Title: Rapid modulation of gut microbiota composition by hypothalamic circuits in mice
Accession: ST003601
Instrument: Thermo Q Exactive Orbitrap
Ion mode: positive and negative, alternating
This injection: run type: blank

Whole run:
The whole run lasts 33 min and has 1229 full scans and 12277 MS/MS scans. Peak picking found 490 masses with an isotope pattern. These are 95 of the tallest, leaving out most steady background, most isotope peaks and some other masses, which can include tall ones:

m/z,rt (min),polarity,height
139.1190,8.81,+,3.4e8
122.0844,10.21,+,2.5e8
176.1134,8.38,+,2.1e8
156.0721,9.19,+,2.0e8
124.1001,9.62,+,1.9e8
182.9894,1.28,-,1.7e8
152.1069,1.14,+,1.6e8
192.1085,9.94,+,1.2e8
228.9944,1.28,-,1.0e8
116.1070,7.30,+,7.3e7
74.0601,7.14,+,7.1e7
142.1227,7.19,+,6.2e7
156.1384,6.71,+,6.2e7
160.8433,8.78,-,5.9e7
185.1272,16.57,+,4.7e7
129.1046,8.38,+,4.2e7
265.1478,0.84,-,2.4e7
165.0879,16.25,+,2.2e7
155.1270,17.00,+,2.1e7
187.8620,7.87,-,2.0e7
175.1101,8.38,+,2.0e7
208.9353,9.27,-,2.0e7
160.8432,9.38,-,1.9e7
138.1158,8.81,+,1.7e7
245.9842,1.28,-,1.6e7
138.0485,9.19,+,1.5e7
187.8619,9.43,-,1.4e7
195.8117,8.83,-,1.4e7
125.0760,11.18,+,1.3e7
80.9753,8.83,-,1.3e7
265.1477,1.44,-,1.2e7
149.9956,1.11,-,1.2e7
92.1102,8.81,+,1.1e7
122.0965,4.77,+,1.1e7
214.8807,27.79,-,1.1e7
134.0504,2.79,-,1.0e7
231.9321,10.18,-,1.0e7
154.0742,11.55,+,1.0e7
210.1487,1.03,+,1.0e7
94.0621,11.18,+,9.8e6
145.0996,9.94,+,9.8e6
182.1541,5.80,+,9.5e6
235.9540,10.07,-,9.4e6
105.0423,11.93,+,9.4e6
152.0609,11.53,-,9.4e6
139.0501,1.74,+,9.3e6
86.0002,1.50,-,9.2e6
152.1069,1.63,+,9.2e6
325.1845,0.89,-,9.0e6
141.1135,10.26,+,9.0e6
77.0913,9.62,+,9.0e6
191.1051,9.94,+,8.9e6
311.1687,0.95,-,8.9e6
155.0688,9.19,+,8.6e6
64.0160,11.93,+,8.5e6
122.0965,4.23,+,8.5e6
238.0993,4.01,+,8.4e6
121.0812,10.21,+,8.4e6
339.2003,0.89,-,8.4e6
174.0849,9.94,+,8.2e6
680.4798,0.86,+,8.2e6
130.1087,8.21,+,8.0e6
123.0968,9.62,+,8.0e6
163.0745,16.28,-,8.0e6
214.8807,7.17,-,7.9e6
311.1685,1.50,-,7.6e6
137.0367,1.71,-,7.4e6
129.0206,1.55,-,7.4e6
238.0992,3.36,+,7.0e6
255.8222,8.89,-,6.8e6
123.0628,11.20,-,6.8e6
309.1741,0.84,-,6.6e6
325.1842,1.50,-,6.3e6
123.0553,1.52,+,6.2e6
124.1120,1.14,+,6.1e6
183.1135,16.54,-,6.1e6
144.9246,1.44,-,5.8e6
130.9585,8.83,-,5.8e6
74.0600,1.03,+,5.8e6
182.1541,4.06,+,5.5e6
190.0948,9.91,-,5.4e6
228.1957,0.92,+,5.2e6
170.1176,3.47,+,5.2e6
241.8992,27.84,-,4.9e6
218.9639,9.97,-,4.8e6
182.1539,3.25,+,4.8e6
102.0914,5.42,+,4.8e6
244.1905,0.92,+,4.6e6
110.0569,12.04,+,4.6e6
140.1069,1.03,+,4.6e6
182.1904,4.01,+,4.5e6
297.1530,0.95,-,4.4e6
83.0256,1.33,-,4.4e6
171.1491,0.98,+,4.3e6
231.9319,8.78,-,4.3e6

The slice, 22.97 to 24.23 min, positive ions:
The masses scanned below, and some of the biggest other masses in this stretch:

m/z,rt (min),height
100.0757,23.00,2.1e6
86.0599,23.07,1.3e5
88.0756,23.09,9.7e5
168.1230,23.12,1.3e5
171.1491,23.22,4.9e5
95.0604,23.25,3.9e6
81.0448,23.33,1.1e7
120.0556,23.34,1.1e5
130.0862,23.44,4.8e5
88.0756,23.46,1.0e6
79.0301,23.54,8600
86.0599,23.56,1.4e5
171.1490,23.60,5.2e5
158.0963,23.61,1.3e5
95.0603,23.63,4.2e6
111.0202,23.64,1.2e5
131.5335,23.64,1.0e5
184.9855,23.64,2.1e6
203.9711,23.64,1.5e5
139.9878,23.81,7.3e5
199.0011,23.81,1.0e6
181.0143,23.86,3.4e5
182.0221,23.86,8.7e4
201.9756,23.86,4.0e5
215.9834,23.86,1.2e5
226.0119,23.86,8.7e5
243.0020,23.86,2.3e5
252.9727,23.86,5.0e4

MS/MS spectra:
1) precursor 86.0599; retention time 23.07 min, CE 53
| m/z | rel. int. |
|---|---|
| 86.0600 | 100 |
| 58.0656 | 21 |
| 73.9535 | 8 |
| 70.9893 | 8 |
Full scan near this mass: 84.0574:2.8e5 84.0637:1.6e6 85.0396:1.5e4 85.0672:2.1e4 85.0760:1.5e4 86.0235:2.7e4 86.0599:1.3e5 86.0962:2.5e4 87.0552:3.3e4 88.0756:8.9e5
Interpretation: Ion formula C4H8NO+; adduct and structure open.
Peaks:
- 86.0600 C4H8NO+ precursor
- 58.0656 C3H8N+ (loss of CO)
Candidates for C4H7NO [M+H]+, with the chance of each:
- 1,3-dimethylaziridin-2-one, CC1C(=O)N1C 0.18
- 3-ethylaziridin-2-one, CCC1NC1=O 0.06
- 3,3-dimethylaziridin-2-one, CC1(C)NC1=O 0.03
- other 0.73

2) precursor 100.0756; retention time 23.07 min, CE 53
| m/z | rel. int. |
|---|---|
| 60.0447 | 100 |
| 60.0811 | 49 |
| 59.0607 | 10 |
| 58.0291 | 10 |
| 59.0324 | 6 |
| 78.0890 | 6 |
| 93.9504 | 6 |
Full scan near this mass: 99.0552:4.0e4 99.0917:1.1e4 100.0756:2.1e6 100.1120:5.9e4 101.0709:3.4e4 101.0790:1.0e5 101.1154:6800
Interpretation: Ion formula C5H10NO+; adduct and structure open.
Peaks:
- 60.0447 C2H6NO+ (loss of C3H4)
- 58.0291 C2H4NO+ (loss of C3H6)

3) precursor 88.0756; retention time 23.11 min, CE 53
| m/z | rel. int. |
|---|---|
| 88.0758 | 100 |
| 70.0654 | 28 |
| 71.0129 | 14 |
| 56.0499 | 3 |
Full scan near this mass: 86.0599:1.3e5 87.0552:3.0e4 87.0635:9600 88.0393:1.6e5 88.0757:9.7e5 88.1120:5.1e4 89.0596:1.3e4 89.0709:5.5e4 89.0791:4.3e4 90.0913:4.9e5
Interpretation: C4H10NO+; most likely C4H9NO as [M+H]+. No structure assigned.
Peaks:
- 88.0758 C4H10NO+ precursor
- 70.0654 C4H8N+ (loss of H2O)
- 56.0499 C3H6N+ (loss of CH4O)
Candidates for C4H9NO [M+H]+, with the chance of each:
- 2-(1-Aziridinyl)ethanol, OCCN1CC1 0.29
- Morpholine, C1COCCN1 0.09
- N-butan-2-ylidenehydroxylamine, CCC(C)=NO 0.08
- butanal oxime, CCCC=NO 0.08
- other 0.46

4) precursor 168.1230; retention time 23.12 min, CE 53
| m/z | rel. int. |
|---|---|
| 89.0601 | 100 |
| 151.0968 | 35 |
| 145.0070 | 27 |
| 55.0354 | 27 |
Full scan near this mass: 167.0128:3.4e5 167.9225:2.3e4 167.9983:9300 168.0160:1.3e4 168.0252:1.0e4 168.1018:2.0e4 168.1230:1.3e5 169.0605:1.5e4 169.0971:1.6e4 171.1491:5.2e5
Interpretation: Ion formula C6H18NO4+; adduct and structure open.
Peaks:
- 151.0968 C6H15O4+ (loss of NH3)
- 89.0601 C4H9O2+

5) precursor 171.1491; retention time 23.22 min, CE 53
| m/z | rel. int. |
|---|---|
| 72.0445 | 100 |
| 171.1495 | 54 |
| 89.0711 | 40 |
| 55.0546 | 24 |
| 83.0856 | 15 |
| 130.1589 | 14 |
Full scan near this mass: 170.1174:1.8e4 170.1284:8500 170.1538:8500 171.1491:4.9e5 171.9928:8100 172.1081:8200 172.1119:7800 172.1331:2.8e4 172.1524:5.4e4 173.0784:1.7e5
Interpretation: C9H19N2O+; most likely C9H18N2O as [M+H]+. No structure assigned.
Peaks:
- 171.1495 C9H19N2O+ precursor
- 89.0711 C3H9N2O+ (loss of C6H10)
- 83.0856 C6H11+ (loss of C3H8N2O)
- 72.0445 C3H6NO+ (loss of C6H13N)
- 55.0546 C4H7+
Candidates for C9H18N2O [M+H]+, with the chance of each:
- 3-Cyclohexyl-1,1-dimethylurea, CN(C)C(=O)NC1CCCCC1 0.26
- other 0.74

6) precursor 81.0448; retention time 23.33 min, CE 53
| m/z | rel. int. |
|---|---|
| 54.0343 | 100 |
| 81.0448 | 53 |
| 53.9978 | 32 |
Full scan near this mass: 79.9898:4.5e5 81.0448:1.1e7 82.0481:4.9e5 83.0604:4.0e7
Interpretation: C4H5N2+; most likely C4H4N2 as [M+H]+. No structure assigned.
Peaks:
- 81.0448 C4H5N2+ precursor
- 54.0343 C3H4N+ (loss of HCN)

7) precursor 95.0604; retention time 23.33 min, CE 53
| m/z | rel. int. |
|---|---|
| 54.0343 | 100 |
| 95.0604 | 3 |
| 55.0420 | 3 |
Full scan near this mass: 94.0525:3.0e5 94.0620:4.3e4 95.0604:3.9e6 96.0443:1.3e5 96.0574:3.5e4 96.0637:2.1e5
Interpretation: Ion formula C5H7N2+; adduct and structure open.
Peaks:
- 95.0604 C5H7N2+ precursor
- 54.0343 C3H4N+ (loss of C2H3N)

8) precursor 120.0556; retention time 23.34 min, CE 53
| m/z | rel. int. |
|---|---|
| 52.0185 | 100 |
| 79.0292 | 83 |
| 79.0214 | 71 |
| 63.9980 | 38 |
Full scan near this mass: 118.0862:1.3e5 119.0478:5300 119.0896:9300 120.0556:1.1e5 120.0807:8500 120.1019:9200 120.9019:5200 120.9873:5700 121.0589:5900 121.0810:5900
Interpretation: Ion formula C6H6N3+; adduct and structure open.
Peaks:
- 79.0292 C4H3N2+ (loss of C2H3N)
- 52.0185 C3H2N+ (loss of C3H4N2)

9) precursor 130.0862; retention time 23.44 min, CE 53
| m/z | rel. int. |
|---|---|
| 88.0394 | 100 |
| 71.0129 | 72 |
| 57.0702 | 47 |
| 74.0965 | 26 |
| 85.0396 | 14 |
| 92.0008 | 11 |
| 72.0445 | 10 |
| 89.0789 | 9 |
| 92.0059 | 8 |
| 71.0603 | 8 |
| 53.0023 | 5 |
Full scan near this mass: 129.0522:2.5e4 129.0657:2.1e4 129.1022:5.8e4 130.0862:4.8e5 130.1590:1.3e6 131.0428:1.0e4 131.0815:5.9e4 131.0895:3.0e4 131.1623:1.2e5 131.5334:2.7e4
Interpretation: C6H12NO2+; most likely C6H11NO2 as [M+H]+. No structure assigned.
Peaks:
- 88.0394 C3H6NO2+ (loss of C3H6)
- 74.0965 C4H12N+ (loss of C2O2)
- 72.0445 C3H6NO+ (loss of C3H6O)
- 71.0129 C3H3O2+ (loss of C3H9N)
- 57.0702 C4H9+ (loss of C2H3NO2)
- 53.0023 C3HO+
Candidates for C6H11NO2 [M+H]+, with the chance of each:
- CC(C)NC(=O)C=CO (in silico) 0.09
- 3-propoxyprop-2-enamide, CCCOC=CC(N)=O 0.03
- 3-hydroxy-N-propylprop-2-enamide, CCCNC(=O)C=CO 0.03
- other 0.85

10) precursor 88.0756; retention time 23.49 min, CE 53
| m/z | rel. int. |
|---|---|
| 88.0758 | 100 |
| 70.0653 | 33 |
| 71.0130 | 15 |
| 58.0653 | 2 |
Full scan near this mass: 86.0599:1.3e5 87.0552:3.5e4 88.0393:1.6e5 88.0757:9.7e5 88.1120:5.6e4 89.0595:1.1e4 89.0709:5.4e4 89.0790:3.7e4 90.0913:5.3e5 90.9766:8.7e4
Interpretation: C4H10NO+; most likely C4H9NO as [M+H]+. No structure assigned.
Peaks:
- 88.0758 C4H10NO+ precursor
- 70.0653 C4H8N+ (loss of H2O)
- 58.0653 C3H8N+ (loss of CH2O)
Candidates for C4H9NO [M+H]+, with the chance of each:
- 2-(1-Aziridinyl)ethanol, OCCN1CC1 0.15
- pyrrolidin-3-ol, OC1CCNC1 0.06
- Morpholine, C1COCCN1 0.06
- 3-aminobutan-2-one, CC(=O)C(C)N 0.04
- other 0.69

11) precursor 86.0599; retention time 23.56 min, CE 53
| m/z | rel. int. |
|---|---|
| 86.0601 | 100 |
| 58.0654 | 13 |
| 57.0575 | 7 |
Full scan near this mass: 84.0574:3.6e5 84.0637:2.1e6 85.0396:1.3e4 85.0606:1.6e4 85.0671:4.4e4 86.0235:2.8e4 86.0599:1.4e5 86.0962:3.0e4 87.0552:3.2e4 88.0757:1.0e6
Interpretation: Ion formula C4H8NO+; adduct and structure open.
Peaks:
- 86.0601 C4H8NO+ precursor
- 58.0654 C3H8N+ (loss of CO)

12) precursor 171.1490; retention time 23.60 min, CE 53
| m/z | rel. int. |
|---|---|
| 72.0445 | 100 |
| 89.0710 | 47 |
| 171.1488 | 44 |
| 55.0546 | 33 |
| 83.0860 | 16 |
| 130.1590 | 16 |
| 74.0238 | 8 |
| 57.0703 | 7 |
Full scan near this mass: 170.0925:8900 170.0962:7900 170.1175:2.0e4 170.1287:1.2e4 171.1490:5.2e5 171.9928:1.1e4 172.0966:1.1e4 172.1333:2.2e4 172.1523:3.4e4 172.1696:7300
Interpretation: C9H19N2O+; most likely C9H18N2O as [M+H]+. No structure assigned.
Peaks:
- 171.1488 C9H19N2O+ precursor
- 89.0710 C3H9N2O+ (loss of C6H10)
- 83.0860 C6H11+ (loss of C3H8N2O)
- 72.0445 C3H6NO+ (loss of C6H13N)
- 57.0703 C4H9+
- 55.0546 C4H7+
Candidates for C9H18N2O [M+H]+, with the chance of each:
- 3-Cyclohexyl-1,1-dimethylurea, CN(C)C(=O)NC1CCCCC1 0.27
- other 0.73

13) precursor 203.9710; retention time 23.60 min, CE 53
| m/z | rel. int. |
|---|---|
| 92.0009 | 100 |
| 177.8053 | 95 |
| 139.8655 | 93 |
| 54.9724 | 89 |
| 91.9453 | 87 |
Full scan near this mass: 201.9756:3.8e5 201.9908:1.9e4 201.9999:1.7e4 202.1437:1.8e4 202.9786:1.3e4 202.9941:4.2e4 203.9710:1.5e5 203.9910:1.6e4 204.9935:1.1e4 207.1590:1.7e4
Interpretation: Likely inorganic or metal-containing ion.

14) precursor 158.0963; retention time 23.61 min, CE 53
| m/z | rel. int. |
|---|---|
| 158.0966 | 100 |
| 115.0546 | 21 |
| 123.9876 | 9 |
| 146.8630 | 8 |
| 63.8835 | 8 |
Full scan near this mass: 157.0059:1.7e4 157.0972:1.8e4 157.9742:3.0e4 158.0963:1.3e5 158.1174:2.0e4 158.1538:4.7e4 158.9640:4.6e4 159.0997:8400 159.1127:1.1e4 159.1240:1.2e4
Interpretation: Ion formula C11H12N+; adduct and structure open. A better scan would help confirm this.

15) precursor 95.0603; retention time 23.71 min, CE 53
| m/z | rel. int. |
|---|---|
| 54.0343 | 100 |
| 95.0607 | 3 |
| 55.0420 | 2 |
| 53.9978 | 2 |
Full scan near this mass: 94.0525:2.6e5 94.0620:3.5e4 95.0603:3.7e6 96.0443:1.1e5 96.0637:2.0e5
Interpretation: Ion formula C5H7N2+; adduct and structure open.
Peaks:
- 95.0607 C5H7N2+ precursor
- 54.0343 C3H4N+ (loss of C2H3N)

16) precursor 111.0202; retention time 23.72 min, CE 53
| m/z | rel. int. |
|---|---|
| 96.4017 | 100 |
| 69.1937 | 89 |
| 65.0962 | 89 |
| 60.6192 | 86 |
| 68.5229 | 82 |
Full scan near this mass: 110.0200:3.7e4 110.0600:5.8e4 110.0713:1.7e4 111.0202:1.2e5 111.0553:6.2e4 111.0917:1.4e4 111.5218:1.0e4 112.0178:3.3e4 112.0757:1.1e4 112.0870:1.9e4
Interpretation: Tentative composition C4H8KO+. This ion alone may not settle the call.

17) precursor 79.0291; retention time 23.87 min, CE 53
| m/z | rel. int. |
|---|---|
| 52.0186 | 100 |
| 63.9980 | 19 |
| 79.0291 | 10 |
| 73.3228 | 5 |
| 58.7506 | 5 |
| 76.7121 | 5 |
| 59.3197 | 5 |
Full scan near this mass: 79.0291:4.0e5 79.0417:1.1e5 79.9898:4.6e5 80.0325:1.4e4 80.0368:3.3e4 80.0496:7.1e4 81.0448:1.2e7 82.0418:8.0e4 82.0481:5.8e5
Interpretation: C4H3N2+; most likely C4H2N2 as [M+H]+. No structure assigned.
Peaks:
- 79.0291 C4H3N2+ precursor
- 52.0186 C3H2N+ (loss of HCN)
Candidates for C4H2N2 [M+H]+, with the chance of each:
- fumaronitrile, N#CC=CC#N 0.37
- other 0.63

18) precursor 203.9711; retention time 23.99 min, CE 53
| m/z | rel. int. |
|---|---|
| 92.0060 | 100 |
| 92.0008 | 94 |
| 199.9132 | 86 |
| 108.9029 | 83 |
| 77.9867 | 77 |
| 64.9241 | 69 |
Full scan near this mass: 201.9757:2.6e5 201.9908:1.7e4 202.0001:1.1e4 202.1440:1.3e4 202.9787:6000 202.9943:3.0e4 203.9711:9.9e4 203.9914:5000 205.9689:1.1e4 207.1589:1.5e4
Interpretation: Likely inorganic or metal-containing ion.

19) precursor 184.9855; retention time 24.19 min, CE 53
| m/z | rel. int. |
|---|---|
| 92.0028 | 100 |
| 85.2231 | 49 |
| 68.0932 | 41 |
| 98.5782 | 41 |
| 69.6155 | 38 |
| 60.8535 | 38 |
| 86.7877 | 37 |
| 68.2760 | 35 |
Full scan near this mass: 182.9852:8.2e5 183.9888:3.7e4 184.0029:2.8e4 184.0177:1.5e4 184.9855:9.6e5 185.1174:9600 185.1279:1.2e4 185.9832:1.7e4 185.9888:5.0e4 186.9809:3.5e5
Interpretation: Likely inorganic or metal-containing ion. A better scan would help confirm this.

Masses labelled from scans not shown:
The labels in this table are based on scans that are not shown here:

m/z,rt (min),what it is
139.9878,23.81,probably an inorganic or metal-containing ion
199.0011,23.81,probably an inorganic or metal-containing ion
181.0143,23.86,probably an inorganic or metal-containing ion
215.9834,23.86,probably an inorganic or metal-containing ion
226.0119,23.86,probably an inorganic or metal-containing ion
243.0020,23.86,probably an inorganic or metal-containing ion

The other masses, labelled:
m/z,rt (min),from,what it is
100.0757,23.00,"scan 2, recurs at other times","C5H10NO+ (perhaps background, or a peak's tail)"
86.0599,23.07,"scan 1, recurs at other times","C4H8NO+ (perhaps background, or a peak's tail)"
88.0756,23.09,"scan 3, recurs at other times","probably C4H9NO [M+H]+ (perhaps background, or a peak's tail)"
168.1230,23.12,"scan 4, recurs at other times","C6H18NO4+ (perhaps background, or a peak's tail)"
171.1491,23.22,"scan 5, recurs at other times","probably C9H18N2O [M+H]+ (perhaps background, or a peak's tail)"
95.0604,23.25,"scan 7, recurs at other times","C5H7N2+ (perhaps background, or a peak's tail)"
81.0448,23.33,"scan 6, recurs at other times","probably C4H4N2 [M+H]+ (perhaps background, or a peak's tail)"
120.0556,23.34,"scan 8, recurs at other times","C6H6N3+ (perhaps background, or a peak's tail)"
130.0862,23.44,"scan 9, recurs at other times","probably C6H11NO2 [M+H]+ (perhaps background, or a peak's tail)"
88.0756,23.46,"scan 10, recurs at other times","probably C4H9NO [M+H]+ (perhaps background, or a peak's tail)"
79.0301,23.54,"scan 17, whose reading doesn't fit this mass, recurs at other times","unknown (perhaps background, or a peak's tail)"
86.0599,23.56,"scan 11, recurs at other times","C4H8NO+ (perhaps background, or a peak's tail)"
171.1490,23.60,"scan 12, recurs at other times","probably C9H18N2O [M+H]+ (perhaps background, or a peak's tail)"
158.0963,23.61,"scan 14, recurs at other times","probably C11H12N+ (perhaps background, or a peak's tail)"
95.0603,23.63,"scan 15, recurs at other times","C5H7N2+ (perhaps background, or a peak's tail)"
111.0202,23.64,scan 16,tentatively C4H8KO+
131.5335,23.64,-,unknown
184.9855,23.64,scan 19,probably an inorganic or metal-containing ion
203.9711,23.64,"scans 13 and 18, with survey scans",probably an isotope peak of 201.9756
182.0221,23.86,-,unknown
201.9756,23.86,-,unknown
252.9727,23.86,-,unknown